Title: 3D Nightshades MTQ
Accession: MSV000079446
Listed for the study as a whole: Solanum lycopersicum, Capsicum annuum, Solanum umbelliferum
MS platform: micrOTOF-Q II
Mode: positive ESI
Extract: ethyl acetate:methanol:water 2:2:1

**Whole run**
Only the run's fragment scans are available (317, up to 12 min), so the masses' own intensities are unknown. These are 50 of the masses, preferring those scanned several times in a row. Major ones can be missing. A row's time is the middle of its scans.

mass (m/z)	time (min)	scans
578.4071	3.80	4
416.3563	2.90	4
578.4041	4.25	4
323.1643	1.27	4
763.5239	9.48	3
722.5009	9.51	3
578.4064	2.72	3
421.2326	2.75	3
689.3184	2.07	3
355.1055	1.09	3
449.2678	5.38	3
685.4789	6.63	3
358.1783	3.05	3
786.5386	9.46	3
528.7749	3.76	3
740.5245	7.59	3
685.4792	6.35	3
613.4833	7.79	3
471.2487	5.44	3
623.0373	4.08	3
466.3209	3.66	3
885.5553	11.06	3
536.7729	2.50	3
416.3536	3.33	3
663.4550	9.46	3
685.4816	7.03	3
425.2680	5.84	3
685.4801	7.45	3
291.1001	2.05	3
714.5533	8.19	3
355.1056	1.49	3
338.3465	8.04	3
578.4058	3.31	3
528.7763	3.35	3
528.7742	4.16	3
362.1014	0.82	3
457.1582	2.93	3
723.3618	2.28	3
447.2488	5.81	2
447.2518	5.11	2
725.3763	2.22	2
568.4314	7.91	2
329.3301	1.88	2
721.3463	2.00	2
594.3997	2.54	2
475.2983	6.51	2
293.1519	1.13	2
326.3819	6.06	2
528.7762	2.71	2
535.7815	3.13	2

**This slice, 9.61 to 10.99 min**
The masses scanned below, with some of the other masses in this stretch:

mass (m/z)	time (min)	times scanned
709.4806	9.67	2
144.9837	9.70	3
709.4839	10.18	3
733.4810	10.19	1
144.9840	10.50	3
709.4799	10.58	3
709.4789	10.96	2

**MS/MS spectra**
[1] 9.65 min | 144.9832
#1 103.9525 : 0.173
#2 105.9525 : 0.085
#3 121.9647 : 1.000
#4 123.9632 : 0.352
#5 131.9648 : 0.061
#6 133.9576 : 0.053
Likely inorganic or metal-containing ion.

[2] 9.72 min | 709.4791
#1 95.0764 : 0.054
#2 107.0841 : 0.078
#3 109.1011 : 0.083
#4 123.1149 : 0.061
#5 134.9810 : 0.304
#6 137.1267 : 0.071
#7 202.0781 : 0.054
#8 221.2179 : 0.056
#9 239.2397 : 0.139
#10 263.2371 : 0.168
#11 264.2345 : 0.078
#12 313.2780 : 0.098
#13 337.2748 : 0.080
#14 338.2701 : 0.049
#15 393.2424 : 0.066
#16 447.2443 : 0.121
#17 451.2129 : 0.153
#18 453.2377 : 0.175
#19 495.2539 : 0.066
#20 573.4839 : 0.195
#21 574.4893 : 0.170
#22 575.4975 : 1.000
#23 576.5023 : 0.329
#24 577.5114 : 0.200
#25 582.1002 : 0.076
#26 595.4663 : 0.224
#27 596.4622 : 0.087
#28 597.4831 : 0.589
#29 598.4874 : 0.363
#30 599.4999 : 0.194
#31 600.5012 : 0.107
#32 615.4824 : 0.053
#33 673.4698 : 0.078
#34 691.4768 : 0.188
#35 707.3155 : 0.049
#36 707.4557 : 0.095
Peaks explained: 495.2539 C24H41NaO7P+, 453.2377 C22H39NaO6P+, 447.2443 C20H41NaO7P+, 239.2397 C16H31O+, 134.9810 CH5NaO4P+, 109.1011 C8H13+. Tentatively CCCCCC=CCC=CCCCCCCCC(=O)OC(COC(=O)CCCCCCCCCCCCCCC)COP(=O)(O)OC or a related isomer (C38H71O8P, [M+Na]+). Class: Glycerophospholipids.

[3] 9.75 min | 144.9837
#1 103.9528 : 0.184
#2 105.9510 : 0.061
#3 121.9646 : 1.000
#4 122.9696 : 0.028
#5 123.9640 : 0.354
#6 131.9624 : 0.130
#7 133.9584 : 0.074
Ion formula probably C5H2N2NaS+. This spectrum alone may not be enough to confirm it. Much of the strong signal is not assigned to this ion.

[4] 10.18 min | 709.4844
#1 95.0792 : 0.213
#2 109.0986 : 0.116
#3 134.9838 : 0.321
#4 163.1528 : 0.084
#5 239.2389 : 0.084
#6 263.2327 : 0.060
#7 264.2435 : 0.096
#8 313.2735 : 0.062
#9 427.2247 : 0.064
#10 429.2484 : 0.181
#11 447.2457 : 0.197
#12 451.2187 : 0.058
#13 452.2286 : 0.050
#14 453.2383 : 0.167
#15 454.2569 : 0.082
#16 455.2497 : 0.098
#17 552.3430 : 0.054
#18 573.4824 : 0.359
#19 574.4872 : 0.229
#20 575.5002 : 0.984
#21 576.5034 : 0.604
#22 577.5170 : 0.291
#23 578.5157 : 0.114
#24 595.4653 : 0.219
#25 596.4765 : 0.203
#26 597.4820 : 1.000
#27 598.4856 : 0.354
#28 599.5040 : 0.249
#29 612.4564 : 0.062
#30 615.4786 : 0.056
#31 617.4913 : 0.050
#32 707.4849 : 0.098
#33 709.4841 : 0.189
Ion formula probably C38H71NaO8P+. A better scan would help confirm this.

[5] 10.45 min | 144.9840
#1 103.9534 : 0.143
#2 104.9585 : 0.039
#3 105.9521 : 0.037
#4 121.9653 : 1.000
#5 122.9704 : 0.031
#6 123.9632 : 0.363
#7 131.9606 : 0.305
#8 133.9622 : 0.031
Ion formula probably C5H2N2NaS+. This spectrum alone may not be enough to confirm it. Much of the strong signal is not assigned to this ion.

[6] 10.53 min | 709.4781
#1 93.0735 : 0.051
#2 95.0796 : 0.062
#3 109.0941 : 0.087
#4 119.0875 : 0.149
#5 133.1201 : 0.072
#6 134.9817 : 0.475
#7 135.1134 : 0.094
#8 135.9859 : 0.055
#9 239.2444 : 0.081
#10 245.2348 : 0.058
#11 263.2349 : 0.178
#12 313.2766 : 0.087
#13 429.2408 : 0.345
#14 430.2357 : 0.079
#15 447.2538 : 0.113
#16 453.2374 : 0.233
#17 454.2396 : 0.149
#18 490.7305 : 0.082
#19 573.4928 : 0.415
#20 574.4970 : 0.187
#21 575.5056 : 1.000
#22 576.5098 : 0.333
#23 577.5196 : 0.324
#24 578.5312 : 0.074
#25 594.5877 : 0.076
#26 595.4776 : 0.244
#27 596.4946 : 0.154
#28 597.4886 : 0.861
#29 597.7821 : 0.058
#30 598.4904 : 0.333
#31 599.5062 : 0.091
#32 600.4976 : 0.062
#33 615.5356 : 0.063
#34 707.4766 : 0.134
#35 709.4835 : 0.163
Ion formula probably C38H71NaO8P+.
Possible structures for C38H71O8P [M+Na]+ (probability): 29% CCCCCC=CCC=CCCCCCCCC(=O)OC(COC(=O)CCCCCCCCCCCCCCC)COP(=O)(O)OC | 4% CCCCCCC=CCC=CCCCCCCCC(=O)OC(COC(=O)CCCCCCCCCCCCCC)COP(=O)(O)OC | 3% CCCCCC=CCC=CCCCCCCCC(=O)OCC(COP(=O)(O)OC)OC(=O)CCCCCCCCCCCCCCC (in silico) | 3% CCCCC=CCC=CCCCCCCCC(=O)OC(COC(=O)CCCCCCCCCCCCCCCC)COP(=O)(O)OC | 61% other

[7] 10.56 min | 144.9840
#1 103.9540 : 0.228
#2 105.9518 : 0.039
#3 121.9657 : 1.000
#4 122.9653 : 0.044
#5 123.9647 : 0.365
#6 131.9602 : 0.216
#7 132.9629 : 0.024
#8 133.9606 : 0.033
Ion formula probably C5H2N2NaS+. This spectrum alone may not be enough to confirm it. Much of the strong signal is not assigned to this ion.

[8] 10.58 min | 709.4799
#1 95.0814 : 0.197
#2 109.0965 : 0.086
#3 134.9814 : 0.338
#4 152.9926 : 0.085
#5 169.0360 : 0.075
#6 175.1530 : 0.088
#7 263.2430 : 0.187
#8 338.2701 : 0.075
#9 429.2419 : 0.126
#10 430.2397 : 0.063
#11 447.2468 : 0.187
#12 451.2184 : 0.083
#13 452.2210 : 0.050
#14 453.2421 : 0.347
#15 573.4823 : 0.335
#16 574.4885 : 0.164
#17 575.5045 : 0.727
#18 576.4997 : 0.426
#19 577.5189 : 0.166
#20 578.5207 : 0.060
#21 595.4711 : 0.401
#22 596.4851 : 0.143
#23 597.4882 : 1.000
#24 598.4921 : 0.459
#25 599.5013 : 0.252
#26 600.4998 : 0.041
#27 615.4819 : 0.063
Assigned product ions: 599.5013 C37H68NaO4+, 451.2184 C22H37NaO6P+, 152.9926 CH7NaO5P+, 134.9814 CH5NaO4P+. The ion is C38H71NaO8P+. Class: Glycerophospholipids.

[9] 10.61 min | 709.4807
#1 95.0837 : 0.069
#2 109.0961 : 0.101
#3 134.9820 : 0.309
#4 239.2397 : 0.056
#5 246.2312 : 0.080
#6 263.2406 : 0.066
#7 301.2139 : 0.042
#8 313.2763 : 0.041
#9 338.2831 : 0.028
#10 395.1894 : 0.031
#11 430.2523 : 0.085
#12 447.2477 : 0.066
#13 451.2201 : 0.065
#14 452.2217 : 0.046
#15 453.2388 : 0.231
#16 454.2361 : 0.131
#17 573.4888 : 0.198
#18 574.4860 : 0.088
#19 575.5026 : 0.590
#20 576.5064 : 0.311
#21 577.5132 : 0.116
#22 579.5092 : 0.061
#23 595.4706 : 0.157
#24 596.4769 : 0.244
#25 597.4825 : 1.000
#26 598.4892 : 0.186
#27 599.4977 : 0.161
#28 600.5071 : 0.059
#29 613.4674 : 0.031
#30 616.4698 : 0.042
Assigned ions: 453.2388 C22H39NaO6P+, 451.2201 C22H37NaO6P+, 239.2397 C16H31O+, 134.9820 CH5NaO4P+. Tentatively CCCCCC=CCC=CCCCCCCCC(=O)OC(COC(=O)CCCCCCCCCCCCCCC)COP(=O)(O)OC or a related isomer (C38H71O8P, [M+Na]+).

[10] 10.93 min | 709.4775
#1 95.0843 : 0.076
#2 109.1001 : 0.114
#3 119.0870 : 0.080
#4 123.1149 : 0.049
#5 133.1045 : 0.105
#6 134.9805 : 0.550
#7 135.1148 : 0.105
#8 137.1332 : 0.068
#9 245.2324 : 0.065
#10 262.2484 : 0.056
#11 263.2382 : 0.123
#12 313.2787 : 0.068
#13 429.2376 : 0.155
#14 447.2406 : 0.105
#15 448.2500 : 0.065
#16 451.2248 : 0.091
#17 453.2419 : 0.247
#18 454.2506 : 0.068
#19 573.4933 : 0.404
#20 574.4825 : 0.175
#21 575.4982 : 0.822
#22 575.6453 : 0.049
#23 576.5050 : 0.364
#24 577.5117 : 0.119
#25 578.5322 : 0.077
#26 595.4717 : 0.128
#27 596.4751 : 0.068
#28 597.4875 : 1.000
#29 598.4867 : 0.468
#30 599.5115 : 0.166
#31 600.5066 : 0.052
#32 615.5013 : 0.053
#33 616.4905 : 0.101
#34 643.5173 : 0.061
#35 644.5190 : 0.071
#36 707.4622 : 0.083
Fragments: 573.4933 C37H65O4+, 134.9805 CH5NaO4P+. Ion formula probably C38H71NaO8P+.

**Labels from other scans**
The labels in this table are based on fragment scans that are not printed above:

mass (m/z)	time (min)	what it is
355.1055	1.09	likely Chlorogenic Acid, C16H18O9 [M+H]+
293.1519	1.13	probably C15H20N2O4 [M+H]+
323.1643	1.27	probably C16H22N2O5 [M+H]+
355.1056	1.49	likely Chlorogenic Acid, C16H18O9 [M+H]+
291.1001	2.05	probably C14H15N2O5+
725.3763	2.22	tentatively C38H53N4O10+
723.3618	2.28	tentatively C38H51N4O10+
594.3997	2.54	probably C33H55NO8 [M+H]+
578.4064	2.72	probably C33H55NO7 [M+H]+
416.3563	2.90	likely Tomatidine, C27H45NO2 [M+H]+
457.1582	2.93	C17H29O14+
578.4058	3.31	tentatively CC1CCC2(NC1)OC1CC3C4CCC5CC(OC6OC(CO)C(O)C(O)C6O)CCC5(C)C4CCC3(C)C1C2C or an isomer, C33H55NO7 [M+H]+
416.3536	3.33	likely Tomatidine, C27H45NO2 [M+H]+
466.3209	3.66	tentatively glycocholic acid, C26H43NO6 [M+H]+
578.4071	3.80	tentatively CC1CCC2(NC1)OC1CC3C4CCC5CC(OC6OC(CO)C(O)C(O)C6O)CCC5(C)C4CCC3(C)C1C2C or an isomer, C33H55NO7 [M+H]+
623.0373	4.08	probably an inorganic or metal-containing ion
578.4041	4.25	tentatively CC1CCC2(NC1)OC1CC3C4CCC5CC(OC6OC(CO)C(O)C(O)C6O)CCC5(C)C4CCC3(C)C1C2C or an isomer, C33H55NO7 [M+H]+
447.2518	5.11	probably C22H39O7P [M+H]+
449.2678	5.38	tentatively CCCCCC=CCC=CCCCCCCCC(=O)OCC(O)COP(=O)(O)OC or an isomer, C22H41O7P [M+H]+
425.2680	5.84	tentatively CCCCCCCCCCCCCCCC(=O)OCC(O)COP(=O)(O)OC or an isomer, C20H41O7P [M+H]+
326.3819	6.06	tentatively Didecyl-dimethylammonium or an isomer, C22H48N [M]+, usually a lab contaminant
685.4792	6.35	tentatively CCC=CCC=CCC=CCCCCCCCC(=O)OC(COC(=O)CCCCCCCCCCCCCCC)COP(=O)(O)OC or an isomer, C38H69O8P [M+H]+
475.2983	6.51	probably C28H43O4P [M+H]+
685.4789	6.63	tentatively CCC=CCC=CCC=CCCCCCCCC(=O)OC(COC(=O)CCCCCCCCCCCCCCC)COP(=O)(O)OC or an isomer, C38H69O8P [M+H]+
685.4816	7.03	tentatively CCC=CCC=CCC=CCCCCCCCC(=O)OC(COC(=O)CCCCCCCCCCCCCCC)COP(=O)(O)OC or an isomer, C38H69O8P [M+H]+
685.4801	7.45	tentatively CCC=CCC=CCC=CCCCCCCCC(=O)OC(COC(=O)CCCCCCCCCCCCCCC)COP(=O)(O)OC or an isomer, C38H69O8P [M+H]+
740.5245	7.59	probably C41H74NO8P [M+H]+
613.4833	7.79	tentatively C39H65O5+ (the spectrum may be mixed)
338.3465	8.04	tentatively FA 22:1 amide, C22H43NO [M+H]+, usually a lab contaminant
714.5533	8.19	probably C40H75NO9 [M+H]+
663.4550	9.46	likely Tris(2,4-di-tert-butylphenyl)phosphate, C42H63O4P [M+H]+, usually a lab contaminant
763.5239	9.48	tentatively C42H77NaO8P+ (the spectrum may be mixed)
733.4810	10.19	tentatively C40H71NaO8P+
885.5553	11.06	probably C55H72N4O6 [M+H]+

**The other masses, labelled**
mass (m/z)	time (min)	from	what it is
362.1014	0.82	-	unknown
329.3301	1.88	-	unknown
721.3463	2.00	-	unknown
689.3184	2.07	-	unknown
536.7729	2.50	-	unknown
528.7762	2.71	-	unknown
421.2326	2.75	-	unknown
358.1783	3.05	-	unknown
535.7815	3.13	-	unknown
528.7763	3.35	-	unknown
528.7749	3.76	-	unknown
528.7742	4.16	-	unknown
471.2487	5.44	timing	probably [M+Na]+ of the molecule that gives 449.2678 (tentatively CCCCCC=CCC=CCCCCCCCC(=O)OCC(O)COP(=O)(O)OC or an isomer)
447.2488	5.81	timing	probably [M+Na]+ of the molecule that gives 425.2680 (tentatively CCCCCCCCCCCCCCCC(=O)OCC(O)COP(=O)(O)OC or an isomer)
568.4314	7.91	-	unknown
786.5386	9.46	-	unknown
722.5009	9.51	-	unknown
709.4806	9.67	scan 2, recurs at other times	tentatively CCCCCC=CCC=CCCCCCCCC(=O)OC(COC(=O)CCCCCCCCCCCCCCC)COP(=O)(O)OC or an isomer, C38H71O8P [M+Na]+ (perhaps background, or a peak's tail)
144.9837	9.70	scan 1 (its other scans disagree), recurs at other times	probably an inorganic or metal-containing ion (perhaps background, or a peak's tail)
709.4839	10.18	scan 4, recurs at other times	tentatively C38H71NaO8P+ (perhaps background, or a peak's tail)
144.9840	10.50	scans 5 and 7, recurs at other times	tentatively C5H2N2NaS+ (the spectrum may be mixed) (perhaps background, or a peak's tail)
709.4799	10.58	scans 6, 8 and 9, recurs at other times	tentatively CCCCCC=CCC=CCCCCCCCC(=O)OC(COC(=O)CCCCCCCCCCCCCCC)COP(=O)(O)OC or an isomer, C38H71O8P [M+Na]+ (perhaps background, or a peak's tail)
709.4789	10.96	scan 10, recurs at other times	tentatively C38H71NaO8P+ (perhaps background, or a peak's tail)

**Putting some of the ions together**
- At 5.38 min, 2 masses probably come from one molecule, tentatively CCCCCC=CCC=CCCCCCCCC(=O)OCC(O)COP(=O)(O)OC or an isomer (C22H41O7P): 449.2678 [M+H]+ and 471.2487 [M+Na]+.
- At 5.84 min, 2 masses probably come from one molecule, tentatively CCCCCCCCCCCCCCCC(=O)OCC(O)COP(=O)(O)OC or an isomer (C20H41O7P): 425.2680 [M+H]+ and 447.2488 [M+Na]+.